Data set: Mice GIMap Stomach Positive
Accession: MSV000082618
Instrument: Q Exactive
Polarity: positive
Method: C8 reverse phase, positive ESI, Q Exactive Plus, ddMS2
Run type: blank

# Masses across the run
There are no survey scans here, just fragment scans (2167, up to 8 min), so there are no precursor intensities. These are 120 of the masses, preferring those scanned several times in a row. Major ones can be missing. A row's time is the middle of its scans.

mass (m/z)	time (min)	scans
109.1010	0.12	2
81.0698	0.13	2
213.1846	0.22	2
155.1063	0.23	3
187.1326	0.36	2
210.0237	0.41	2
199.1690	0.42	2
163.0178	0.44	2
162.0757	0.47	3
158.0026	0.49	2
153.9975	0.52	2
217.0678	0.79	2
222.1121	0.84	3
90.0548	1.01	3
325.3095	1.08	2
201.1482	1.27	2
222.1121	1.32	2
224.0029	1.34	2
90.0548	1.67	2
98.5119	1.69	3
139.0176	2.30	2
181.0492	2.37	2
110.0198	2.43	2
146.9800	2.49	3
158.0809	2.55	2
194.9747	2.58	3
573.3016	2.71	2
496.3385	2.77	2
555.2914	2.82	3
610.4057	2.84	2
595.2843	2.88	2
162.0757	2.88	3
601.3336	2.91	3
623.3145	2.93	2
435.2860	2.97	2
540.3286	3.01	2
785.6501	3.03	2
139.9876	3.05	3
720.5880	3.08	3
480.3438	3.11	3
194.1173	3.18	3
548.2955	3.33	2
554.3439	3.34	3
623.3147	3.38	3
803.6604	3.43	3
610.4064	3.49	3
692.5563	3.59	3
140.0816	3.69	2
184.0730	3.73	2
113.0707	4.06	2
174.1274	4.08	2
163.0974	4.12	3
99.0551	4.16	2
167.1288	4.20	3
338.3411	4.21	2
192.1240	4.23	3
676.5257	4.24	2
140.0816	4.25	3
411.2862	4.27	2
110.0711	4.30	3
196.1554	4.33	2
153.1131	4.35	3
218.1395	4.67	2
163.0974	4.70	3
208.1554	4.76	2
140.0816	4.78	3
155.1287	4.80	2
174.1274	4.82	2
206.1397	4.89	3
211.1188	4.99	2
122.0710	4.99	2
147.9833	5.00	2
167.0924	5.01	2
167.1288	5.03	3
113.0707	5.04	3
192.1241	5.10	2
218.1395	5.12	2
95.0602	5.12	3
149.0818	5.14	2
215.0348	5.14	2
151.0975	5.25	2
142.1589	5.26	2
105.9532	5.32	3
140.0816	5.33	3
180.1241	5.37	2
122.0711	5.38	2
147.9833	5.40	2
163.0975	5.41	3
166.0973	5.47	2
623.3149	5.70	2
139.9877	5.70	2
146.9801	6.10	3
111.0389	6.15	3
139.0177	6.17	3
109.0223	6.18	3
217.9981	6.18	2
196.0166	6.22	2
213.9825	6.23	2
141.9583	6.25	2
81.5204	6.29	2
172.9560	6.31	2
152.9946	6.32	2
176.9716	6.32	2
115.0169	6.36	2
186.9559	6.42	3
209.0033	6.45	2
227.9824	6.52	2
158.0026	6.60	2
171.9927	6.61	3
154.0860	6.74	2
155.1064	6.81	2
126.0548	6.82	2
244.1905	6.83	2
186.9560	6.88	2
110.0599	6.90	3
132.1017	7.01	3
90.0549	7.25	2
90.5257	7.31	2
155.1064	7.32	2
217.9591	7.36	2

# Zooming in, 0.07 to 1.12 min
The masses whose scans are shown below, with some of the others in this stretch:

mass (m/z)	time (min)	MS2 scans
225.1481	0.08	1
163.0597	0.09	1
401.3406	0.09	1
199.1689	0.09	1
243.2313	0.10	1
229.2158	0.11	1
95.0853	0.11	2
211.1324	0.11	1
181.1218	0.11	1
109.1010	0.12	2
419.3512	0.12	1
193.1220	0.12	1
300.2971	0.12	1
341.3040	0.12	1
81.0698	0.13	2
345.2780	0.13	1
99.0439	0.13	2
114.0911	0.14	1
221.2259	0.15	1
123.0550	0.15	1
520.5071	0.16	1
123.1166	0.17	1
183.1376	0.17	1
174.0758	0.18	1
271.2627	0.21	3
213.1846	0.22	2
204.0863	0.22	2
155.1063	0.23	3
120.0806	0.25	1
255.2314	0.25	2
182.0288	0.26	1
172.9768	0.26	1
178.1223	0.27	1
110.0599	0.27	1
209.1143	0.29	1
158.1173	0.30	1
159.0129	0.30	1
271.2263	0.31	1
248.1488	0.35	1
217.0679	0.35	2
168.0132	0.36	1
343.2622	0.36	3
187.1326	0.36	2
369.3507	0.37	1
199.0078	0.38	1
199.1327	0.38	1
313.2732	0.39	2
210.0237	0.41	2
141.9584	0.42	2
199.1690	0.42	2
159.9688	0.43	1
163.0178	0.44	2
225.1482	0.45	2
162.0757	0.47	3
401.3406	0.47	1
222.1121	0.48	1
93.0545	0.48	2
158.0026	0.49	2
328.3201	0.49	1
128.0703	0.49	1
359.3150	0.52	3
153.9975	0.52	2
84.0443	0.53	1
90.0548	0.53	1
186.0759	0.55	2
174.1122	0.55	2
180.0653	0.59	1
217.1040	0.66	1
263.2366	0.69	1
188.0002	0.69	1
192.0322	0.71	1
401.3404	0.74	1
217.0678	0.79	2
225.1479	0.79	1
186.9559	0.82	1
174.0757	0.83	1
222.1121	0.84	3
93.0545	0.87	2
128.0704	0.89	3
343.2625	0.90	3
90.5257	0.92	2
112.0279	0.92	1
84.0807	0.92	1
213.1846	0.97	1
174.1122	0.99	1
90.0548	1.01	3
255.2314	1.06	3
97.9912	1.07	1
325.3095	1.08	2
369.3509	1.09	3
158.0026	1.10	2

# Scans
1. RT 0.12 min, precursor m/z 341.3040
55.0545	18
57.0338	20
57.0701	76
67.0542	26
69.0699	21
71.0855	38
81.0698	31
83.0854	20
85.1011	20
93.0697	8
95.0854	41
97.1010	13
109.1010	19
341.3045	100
The ion is C21H41O3+.
Peak assignments: 341.3045 C21H41O3+ precursor; 109.1010 C8H13+; 97.1010 C7H13+; 95.0854 C7H11+; 93.0697 C7H9+; 85.1011 C6H13+; 83.0854 C6H11+; 81.0698 C6H9+; 71.0855 C5H11+; 69.0699 C5H9+; 67.0542 C5H7+; 57.0701 C4H9+; 57.0338 C3H5O+; 55.0545 C4H7+

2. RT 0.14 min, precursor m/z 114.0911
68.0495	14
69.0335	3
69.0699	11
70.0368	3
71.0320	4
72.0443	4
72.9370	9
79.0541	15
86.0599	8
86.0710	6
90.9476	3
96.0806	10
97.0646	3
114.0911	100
The ion is C6H12NO+.
Peak assignments: 114.0911 C6H12NO+ precursor; 97.0646 C6H9O+ loss of NH3; 96.0806 C6H10N+ loss of H2O; 86.0599 C4H8NO+ loss of C2H4; 79.0541 C6H7+ loss of H2O + NH3; 72.0443 C3H6NO+ loss of C3H6; 69.0699 C5H9+ loss of CH3NO; 69.0335 C4H5O+ loss of C2H7N; 68.0495 C4H6N+ loss of C2H6O

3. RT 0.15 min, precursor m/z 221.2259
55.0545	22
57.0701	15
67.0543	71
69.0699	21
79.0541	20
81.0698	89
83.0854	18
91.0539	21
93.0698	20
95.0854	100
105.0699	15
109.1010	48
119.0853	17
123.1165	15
The ion is C16H29+.
Peak assignments: 123.1165 C9H15+ loss of C7H14; 109.1010 C8H13+; 95.0854 C7H11+; 93.0698 C7H9+; 83.0854 C6H11+; 81.0698 C6H9+; 79.0541 C6H7+; 69.0699 C5H9+; 67.0543 C5H7+; 57.0701 C4H9+; 55.0545 C4H7+

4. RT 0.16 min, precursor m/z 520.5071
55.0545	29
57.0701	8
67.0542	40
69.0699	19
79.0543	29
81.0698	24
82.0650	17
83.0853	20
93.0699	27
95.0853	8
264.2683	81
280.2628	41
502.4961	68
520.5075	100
[M+H-H2O]+ of Cer 18:1;O2/16:0, C34H67NO3 (rule-based lipid annotation).
Peak assignments: 520.5075 C34H66NO2+ precursor; 502.4961 C34H64NO+ loss of H2O; 280.2628 C18H34NO+; 264.2683 C18H34N+; 95.0853 C7H11+; 93.0699 C7H9+; 83.0853 C6H11+; 82.0650 C5H8N+; 81.0698 C6H9+; 79.0543 C6H7+; 69.0699 C5H9+; 67.0542 C5H7+; 57.0701 C4H9+; 55.0545 C4H7+

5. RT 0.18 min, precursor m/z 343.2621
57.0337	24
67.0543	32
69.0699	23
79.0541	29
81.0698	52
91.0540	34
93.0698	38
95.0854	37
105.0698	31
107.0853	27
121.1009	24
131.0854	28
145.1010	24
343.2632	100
The ion is C23H35O2+. Likely class: Fatty Acyls.
Peak assignments: 343.2632 C23H35O2+ precursor; 145.1010 C11H13+; 131.0854 C10H11+; 121.1009 C9H13+; 107.0853 C8H11+; 105.0698 C8H9+; 95.0854 C7H11+; 93.0698 C7H9+; 91.0540 C7H7+; 81.0698 C6H9+; 79.0541 C6H7+; 69.0699 C5H9+; 67.0543 C5H7+; 57.0337 C3H5O+

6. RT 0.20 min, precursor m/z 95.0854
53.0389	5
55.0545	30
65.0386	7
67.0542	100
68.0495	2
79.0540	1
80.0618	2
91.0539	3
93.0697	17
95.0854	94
The ion is C7H11+.
Peak assignments: 95.0854 C7H11+ precursor; 67.0542 C5H7+ loss of C2H4; 65.0386 C5H5+ loss of C2H6; 55.0545 C4H7+ loss of C3H4; 53.0389 C4H5+ loss of C3H6

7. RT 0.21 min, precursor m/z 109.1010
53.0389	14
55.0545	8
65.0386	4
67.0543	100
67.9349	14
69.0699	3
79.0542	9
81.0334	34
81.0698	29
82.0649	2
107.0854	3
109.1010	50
The ion is C8H13+.
Peak assignments: 109.1010 C8H13+ precursor; 81.0698 C6H9+ loss of C2H4; 79.0542 C6H7+ loss of C2H6; 67.0543 C5H7+ loss of C3H6; 65.0386 C5H5+ loss of C3H8; 55.0545 C4H7+ loss of C4H6; 53.0389 C4H5+ loss of C4H8

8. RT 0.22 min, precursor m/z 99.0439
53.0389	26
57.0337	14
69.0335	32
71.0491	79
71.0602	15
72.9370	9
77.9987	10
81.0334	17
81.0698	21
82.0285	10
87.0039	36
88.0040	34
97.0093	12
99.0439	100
The ion is C5H7O2+.
Peak assignments: 99.0439 C5H7O2+ precursor; 81.0334 C5H5O+ loss of H2O; 71.0491 C4H7O+ loss of CO; 69.0335 C4H5O+ loss of CH2O; 57.0337 C3H5O+ loss of C2H2O; 53.0389 C4H5+ loss of CH2O2

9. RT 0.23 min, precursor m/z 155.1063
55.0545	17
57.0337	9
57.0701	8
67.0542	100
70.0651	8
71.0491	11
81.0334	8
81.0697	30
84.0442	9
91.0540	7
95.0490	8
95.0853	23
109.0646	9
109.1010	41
C9H15O2+; most likely C9H14O2 as [M+H]+. No structure assigned.
Peak assignments: 109.1010 C8H13+ loss of CH2O2; 109.0646 C7H9O+ loss of C2H6O; 95.0853 C7H11+ loss of C2H4O2; 95.0490 C6H7O+ loss of C3H8O; 91.0540 C7H7+; 81.0697 C6H9+ loss of C3H6O2; 81.0334 C5H5O+ loss of C4H10O; 71.0491 C4H7O+ loss of C5H8O; 67.0542 C5H7+ loss of C4H8O2; 57.0701 C4H9+ loss of C5H6O2; 57.0337 C3H5O+ loss of C6H10O; 55.0545 C4H7+

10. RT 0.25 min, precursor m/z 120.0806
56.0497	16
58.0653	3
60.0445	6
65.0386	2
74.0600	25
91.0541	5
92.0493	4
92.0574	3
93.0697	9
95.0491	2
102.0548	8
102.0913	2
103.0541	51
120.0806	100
The ion is C8H10N+.
Peak assignments: 120.0806 C8H10N+ precursor; 103.0541 C8H7+ loss of NH3; 93.0697 C7H9+ loss of HCN; 92.0493 C6H6N+ loss of C2H4; 91.0541 C7H7+ loss of CH3N; 56.0497 C3H6N+ loss of C5H4

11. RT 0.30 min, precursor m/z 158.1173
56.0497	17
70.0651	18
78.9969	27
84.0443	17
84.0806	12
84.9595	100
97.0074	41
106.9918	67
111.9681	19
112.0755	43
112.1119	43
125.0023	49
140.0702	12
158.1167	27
The ion is C8H16NO2+. Much of the strong signal is not assigned to this ion.

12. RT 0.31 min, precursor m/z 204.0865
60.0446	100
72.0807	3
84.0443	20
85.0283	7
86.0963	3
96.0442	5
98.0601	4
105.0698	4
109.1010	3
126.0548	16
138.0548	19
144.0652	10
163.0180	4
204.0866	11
The ion is C8H14NO5+.
Peak assignments: 204.0866 C8H14NO5+ precursor; 144.0652 C6H10NO3+ loss of C2H4O2; 138.0548 C7H8NO2+; 126.0548 C6H8NO2+ loss of C2H6O3; 98.0601 C5H8NO+; 96.0442 C5H6NO+; 85.0283 C4H5O2+; 84.0443 C4H6NO+; 60.0446 C2H6NO+

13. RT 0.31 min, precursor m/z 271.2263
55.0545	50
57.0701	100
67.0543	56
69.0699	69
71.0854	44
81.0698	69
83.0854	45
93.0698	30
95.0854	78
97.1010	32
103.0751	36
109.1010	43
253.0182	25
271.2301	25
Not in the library, but it fragments like FA 14:1 offset by +44.0262 = +C2H4O. Likely C16H30O3, observed as [M+H]+. Treat the relationship as a lead only.
Peak assignments: 109.1010 C8H13+; 103.0751 C5H11O2+; 97.1010 C7H13+; 95.0854 C7H11+; 93.0698 C7H9+; 83.0854 C6H11+; 81.0698 C6H9+; 71.0854 C5H11+; 69.0699 C5H9+; 67.0543 C5H7+; 57.0701 C4H9+; 55.0545 C4H7+

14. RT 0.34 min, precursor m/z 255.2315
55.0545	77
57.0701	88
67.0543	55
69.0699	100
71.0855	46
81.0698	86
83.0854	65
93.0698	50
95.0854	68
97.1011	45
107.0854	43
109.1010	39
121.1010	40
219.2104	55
The ion is C16H31O2+.
Peak assignments: 219.2104 C16H27+ loss of 2 H2O; 121.1010 C9H13+; 109.1010 C8H13+; 107.0854 C8H11+; 97.1011 C7H13+; 95.0854 C7H11+; 93.0698 C7H9+; 83.0854 C6H11+; 81.0698 C6H9+; 71.0855 C5H11+; 69.0699 C5H9+; 67.0543 C5H7+; 57.0701 C4H9+; 55.0545 C4H7+

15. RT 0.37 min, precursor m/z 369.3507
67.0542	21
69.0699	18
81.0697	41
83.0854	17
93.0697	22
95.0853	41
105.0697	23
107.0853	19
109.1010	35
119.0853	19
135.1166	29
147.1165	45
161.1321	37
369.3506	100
The ion is C27H45+. Likely class: Steroids and steroid derivatives.
Peak assignments: 369.3506 C27H45+ precursor; 161.1321 C12H17+; 147.1165 C11H15+; 135.1166 C10H15+; 119.0853 C9H11+; 109.1010 C8H13+; 107.0853 C8H11+; 105.0697 C8H9+; 95.0853 C7H11+; 93.0697 C7H9+; 83.0854 C6H11+; 81.0697 C6H9+; 69.0699 C5H9+; 67.0542 C5H7+

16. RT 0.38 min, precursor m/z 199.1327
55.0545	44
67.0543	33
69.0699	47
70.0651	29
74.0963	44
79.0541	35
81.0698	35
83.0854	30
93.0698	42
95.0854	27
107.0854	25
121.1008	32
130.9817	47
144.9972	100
By mass alone: 121.1008 C9H13+, 107.0854 C8H11+, 95.0854 C7H11+, 93.0698 C7H9+, 83.0854 C6H11+, 81.0698 C6H9+, 79.0541 C6H7+, 74.0963 C4H12N+, 69.0699 C5H9+, 67.0543 C5H7+, 55.0545 C4H7+. No formula scored well. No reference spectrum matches.

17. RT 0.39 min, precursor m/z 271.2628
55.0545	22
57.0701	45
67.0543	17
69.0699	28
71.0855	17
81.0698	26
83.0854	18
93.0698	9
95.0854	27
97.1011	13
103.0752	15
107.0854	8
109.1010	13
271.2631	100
C17H35O2+; most likely C17H34O2 as [M+H]+. No structure assigned.
Peak assignments: 271.2631 C17H35O2+ precursor; 109.1010 C8H13+; 107.0854 C8H11+; 103.0752 C5H11O2+; 97.1011 C7H13+; 95.0854 C7H11+; 93.0698 C7H9+; 83.0854 C6H11+; 81.0698 C6H9+; 71.0855 C5H11+; 69.0699 C5H9+; 67.0543 C5H7+; 57.0701 C4H9+; 55.0545 C4H7+

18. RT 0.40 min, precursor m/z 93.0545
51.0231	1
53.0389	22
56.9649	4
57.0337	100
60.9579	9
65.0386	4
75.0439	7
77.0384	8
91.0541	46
C3H9O3+; most likely C3H8O3 as [M+H]+. No structure assigned. Likely class: Organooxygen compounds.
Peak assignments: 75.0439 C3H7O2+ loss of H2O; 57.0337 C3H5O+ loss of 2 H2O
Possible structures for C3H8O3 [M+H]+ (probability): Glycerol, OCC(O)CO (0.62); not listed (0.38)

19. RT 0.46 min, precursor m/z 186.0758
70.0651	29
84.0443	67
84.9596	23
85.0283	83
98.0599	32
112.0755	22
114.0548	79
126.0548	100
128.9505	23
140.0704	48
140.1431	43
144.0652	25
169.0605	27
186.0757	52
The ion is C8H12NO4+.
Peak assignments: 186.0757 C8H12NO4+ precursor; 144.0652 C6H10NO3+ loss of C2H2O; 140.0704 C7H10NO2+ loss of CH2O2; 126.0548 C6H8NO2+ loss of C2H4O2; 114.0548 C5H8NO2+ loss of C3H4O2; 112.0755 C6H10NO+ loss of C2H2O3; 98.0599 C5H8NO+ loss of C3H4O3; 85.0283 C4H5O2+; 84.0443 C4H6NO+; 70.0651 C4H8N+

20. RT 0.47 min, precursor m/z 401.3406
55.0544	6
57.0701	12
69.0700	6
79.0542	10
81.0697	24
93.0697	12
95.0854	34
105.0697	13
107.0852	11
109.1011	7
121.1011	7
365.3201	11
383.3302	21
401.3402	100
The ion is C27H45O2+. Likely class: Steroids and steroid derivatives.
Peak assignments: 401.3402 C27H45O2+ precursor; 383.3302 C27H43O+ loss of H2O; 365.3201 C27H41+ loss of 2 H2O; 121.1011 C9H13+; 109.1011 C8H13+; 107.0852 C8H11+; 105.0697 C8H9+; 95.0854 C7H11+; 93.0697 C7H9+; 81.0697 C6H9+; 79.0542 C6H7+; 69.0700 C5H9+; 57.0701 C4H9+; 55.0544 C4H7+

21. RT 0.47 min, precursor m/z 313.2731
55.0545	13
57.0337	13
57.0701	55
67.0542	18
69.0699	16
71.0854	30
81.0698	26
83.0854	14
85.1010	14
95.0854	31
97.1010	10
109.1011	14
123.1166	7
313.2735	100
The ion is C19H37O3+.
Peak assignments: 313.2735 C19H37O3+ precursor; 123.1166 C9H15+; 109.1011 C8H13+; 97.1010 C7H13+; 95.0854 C7H11+; 85.1010 C6H13+; 83.0854 C6H11+; 81.0698 C6H9+; 71.0854 C5H11+; 69.0699 C5H9+; 67.0542 C5H7+; 57.0701 C4H9+; 57.0337 C3H5O+; 55.0545 C4H7+

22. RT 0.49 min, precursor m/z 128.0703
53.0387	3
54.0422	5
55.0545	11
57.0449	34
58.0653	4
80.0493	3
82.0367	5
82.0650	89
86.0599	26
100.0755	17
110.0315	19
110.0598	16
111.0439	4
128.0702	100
The ion is C6H10NO2+. Possibly formed in the source.
Peak assignments: 128.0702 C6H10NO2+ precursor; 111.0439 C6H7O2+ loss of NH3; 110.0598 C6H8NO+ loss of H2O; 100.0755 C5H10NO+ loss of CO; 86.0599 C4H8NO+ loss of C2H2O; 82.0650 C5H8N+ loss of CH2O2; 58.0653 C3H8N+ loss of C3H2O2; 55.0545 C4H7+ loss of C2H3NO2

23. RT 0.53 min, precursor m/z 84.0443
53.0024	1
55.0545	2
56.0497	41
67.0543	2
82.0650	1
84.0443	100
The ion is C4H6NO+. Possibly formed in the source.
Peak assignments: 84.0443 C4H6NO+ precursor; 56.0497 C3H6N+ loss of CO

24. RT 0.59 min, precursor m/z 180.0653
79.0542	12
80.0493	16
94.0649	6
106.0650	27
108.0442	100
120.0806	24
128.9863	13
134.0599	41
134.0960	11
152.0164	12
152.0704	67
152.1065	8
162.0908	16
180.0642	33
The ion is C9H10NO3+.
Peak assignments: 180.0642 C9H10NO3+ precursor; 152.0704 C8H10NO2+ loss of CO; 134.0599 C8H8NO+ loss of CH2O2; 108.0442 C6H6NO+ loss of C3H4O2; 106.0650 C7H8N+ loss of C2H2O3; 94.0649 C6H8N+ loss of C3H2O3; 80.0493 C5H6N+; 79.0542 C6H7+
Possible structures (probability): alapyridaine, CC(C(=O)[O-])[n+]1cc(O)ccc1CO as [M+H-H2O]+ (0.04); 2-[2-formyl-5-(hydroxymethyl)pyrrol-1-yl]propanoic acid, CC(C(=O)O)n1c(C=O)ccc1CO as [M+H-H2O]+ (in silico) (0.04); CC1C(=O)OCc2ccc(C=O)n21 as [M+H]+ (0.03); not listed (0.89)

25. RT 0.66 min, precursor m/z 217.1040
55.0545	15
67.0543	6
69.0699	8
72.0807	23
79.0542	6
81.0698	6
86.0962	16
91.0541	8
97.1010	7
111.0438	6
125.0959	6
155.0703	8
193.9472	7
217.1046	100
By mass alone: 91.0541 C7H7+, 86.0962 C5H12N+, 81.0698 C6H9+, 79.0542 C6H7+, 72.0807 C4H10N+, 67.0543 C5H7+, 55.0545 C4H7+. No formula scored well. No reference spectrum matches.

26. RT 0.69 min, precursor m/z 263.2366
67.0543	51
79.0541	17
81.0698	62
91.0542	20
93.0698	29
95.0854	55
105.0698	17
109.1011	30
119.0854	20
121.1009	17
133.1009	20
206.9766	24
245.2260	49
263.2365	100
The ion is C18H31O+.
Peak assignments: 263.2365 C18H31O+ precursor; 245.2260 C18H29+ loss of H2O; 133.1009 C10H13+; 121.1009 C9H13+; 119.0854 C9H11+; 109.1011 C8H13+; 105.0698 C8H9+; 95.0854 C7H11+; 93.0698 C7H9+; 91.0542 C7H7+; 81.0698 C6H9+; 79.0541 C6H7+; 67.0543 C5H7+

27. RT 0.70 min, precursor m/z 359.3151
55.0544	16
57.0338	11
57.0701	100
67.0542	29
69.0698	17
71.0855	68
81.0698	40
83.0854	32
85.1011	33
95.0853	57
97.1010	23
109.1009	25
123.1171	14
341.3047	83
C21H43O4+; most likely C21H42O4 as [M+H]+. No structure assigned.
Peak assignments: 341.3047 C21H41O3+ loss of H2O; 123.1171 C9H15+; 109.1009 C8H13+; 97.1010 C7H13+; 95.0853 C7H11+; 85.1011 C6H13+; 83.0854 C6H11+; 81.0698 C6H9+; 71.0855 C5H11+; 69.0698 C5H9+; 67.0542 C5H7+; 57.0701 C4H9+; 57.0338 C3H5O+; 55.0544 C4H7+

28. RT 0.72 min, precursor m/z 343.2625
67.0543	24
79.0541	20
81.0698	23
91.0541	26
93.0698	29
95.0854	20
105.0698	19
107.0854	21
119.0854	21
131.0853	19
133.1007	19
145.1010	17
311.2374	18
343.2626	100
The ion is C23H35O2+.
Peak assignments: 343.2626 C23H35O2+ precursor; 311.2374 C22H31O+ loss of CH4O; 145.1010 C11H13+; 133.1007 C10H13+; 131.0853 C10H11+; 119.0854 C9H11+; 107.0854 C8H11+; 105.0698 C8H9+; 95.0854 C7H11+; 93.0698 C7H9+; 91.0541 C7H7+; 81.0698 C6H9+; 79.0541 C6H7+; 67.0543 C5H7+

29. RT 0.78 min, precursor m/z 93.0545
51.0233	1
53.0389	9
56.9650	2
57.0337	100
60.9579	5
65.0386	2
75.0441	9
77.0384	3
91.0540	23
C3H9O3+; most likely C3H8O3 as [M+H]+. No structure assigned.
Peak assignments: 75.0441 C3H7O2+ loss of H2O; 57.0337 C3H5O+ loss of 2 H2O
Possible structures for C3H8O3 [M+H]+ (probability): Glycerol, OCC(O)CO (0.62); not listed (0.38)

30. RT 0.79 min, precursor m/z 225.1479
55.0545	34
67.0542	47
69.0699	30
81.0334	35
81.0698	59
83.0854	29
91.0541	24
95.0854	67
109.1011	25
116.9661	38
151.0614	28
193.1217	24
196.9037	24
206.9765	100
Losses from the precursor: CH4O to 193.1217. By mass alone: 109.1011 C8H13+, 95.0854 C7H11+, 91.0541 C7H7+, 83.0854 C6H11+, 81.0698 C6H9+, 81.0334 C5H5O+, 69.0699 C5H9+, 67.0542 C5H7+, 55.0545 C4H7+. No formula scored well. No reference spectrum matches.

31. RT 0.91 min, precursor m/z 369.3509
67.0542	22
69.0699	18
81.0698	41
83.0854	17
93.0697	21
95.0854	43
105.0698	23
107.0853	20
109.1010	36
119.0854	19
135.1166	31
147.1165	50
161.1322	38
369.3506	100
The ion is C27H45+.
Peak assignments: 369.3506 C27H45+ precursor; 161.1322 C12H17+; 147.1165 C11H15+; 135.1166 C10H15+; 119.0854 C9H11+; 109.1010 C8H13+; 107.0853 C8H11+; 105.0698 C8H9+; 95.0854 C7H11+; 93.0697 C7H9+; 83.0854 C6H11+; 81.0698 C6H9+; 69.0699 C5H9+; 67.0542 C5H7+

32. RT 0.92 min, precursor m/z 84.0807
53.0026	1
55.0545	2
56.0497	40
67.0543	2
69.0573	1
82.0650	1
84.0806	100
The ion is C5H10N+.
Peak assignments: 84.0806 C5H10N+ precursor; 67.0543 C5H7+ loss of NH3; 56.0497 C3H6N+ loss of C2H4; 55.0545 C4H7+ loss of CH3N

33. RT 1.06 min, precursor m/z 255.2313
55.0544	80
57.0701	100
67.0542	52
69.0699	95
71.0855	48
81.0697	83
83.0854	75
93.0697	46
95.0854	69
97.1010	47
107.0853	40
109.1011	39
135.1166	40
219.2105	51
The ion is C16H31O2+.
Peak assignments: 219.2105 C16H27+ loss of 2 H2O; 135.1166 C10H15+; 109.1011 C8H13+; 107.0853 C8H11+; 97.1010 C7H13+; 95.0854 C7H11+; 93.0697 C7H9+; 83.0854 C6H11+; 81.0697 C6H9+; 71.0855 C5H11+; 69.0699 C5H9+; 67.0542 C5H7+; 57.0701 C4H9+; 55.0544 C4H7+

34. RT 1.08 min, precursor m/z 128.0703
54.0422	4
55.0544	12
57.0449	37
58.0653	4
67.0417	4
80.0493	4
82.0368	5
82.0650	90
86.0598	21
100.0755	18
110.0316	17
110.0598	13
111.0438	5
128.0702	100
The ion is C6H10NO2+.
Peak assignments: 128.0702 C6H10NO2+ precursor; 111.0438 C6H7O2+ loss of NH3; 110.0598 C6H8NO+ loss of H2O; 100.0755 C5H10NO+ loss of CO; 86.0598 C4H8NO+ loss of C2H2O; 82.0650 C5H8N+ loss of CH2O2; 80.0493 C5H6N+ loss of CH4O2; 58.0653 C3H8N+ loss of C3H2O2; 55.0544 C4H7+ loss of C2H3NO2

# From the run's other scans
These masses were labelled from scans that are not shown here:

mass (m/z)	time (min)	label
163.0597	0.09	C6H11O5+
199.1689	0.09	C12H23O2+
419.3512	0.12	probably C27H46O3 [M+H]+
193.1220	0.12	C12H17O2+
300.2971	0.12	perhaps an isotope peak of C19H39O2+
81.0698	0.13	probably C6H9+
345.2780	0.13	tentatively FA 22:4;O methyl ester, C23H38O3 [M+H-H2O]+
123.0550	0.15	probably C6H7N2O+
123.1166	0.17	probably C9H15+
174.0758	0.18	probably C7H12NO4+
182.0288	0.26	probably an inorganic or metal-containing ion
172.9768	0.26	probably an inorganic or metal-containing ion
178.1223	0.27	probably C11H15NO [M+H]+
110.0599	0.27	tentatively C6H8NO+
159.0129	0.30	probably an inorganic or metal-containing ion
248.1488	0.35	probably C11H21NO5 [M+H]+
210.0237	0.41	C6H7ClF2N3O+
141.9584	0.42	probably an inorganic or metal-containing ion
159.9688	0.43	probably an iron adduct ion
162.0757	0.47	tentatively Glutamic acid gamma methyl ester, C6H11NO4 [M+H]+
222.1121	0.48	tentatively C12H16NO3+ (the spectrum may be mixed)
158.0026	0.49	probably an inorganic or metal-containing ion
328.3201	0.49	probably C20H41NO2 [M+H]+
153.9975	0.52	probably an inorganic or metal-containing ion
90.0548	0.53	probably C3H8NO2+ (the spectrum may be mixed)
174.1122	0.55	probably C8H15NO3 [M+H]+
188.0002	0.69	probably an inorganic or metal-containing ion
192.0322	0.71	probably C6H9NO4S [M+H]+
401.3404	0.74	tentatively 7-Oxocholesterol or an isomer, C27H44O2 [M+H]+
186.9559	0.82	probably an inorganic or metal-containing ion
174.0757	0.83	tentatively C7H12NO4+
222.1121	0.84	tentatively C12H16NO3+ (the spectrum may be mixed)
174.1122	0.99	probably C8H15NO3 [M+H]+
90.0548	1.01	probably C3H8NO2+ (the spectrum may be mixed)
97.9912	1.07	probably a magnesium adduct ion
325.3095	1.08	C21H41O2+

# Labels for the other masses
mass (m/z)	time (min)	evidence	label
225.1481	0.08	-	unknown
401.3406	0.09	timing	probably [M+H-H2O]+ of the molecule that gives 419.3512 (C27H46O3)
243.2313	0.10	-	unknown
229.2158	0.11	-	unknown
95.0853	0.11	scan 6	C7H11+
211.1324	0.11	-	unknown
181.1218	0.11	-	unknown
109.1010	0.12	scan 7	C8H13+
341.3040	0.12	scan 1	C21H41O3+
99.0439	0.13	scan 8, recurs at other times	C5H7O2+ (perhaps background, or a peak's tail)
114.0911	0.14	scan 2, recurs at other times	C6H12NO+ (perhaps background, or a peak's tail)
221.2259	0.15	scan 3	C16H29+
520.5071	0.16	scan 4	Cer 18:1;O2/16:0, C34H67NO3 [M+H-H2O]+
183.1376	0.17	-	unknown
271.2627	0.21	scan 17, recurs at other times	probably C17H34O2 [M+H]+ (perhaps background, or a peak's tail)
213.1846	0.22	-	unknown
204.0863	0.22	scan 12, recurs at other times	C8H14NO5+ (perhaps background, or a peak's tail)
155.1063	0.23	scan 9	probably C9H14O2 [M+H]+
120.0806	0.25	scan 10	C8H10N+
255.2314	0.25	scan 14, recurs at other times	C16H31O2+ (perhaps background, or a peak's tail)
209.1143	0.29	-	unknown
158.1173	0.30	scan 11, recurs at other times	probably C8H16NO2+ (the spectrum may be mixed) (perhaps background, or a peak's tail)
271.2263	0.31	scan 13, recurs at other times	probably C16H30O3 [M+H]+ (perhaps background, or a peak's tail)
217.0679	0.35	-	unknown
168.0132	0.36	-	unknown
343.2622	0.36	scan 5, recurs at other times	C23H35O2+ (perhaps background, or a peak's tail)
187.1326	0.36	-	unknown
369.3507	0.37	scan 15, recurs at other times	C27H45+ (perhaps background, or a peak's tail)
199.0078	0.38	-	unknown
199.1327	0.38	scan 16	unknown
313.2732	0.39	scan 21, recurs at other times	C19H37O3+ (perhaps background, or a peak's tail)
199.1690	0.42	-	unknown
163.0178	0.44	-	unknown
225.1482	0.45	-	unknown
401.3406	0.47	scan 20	C27H45O2+
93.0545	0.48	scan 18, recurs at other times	probably C3H8O3 [M+H]+ (perhaps background, or a peak's tail)
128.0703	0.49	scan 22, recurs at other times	C6H10NO2+ (perhaps background, or a peak's tail)
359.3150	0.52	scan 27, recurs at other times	probably C21H42O4 [M+H]+ (perhaps background, or a peak's tail)
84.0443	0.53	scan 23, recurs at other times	C4H6NO+ (perhaps background, or a peak's tail)
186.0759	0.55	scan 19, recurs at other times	C8H12NO4+ (perhaps background, or a peak's tail)
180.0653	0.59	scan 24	C9H10NO3+
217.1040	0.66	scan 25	unknown
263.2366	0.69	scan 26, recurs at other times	C18H31O+ (perhaps background, or a peak's tail)
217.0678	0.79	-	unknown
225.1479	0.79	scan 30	unknown
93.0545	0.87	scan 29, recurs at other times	probably C3H8O3 [M+H]+ (perhaps background, or a peak's tail)
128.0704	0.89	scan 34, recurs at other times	C6H10NO2+ (perhaps background, or a peak's tail)
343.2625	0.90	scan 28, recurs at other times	C23H35O2+ (perhaps background, or a peak's tail)
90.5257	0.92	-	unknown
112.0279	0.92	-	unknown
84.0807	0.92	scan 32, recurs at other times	C5H10N+ (perhaps background, or a peak's tail)
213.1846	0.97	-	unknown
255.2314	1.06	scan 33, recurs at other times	C16H31O2+ (perhaps background, or a peak's tail)
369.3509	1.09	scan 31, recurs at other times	C27H45+ (perhaps background, or a peak's tail)
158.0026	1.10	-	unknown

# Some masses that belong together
- At 0.12 min, 2 masses probably come from one molecule, C27H46O3: 419.3512 [M+H]+ and 401.3406 [M+H-H2O]+.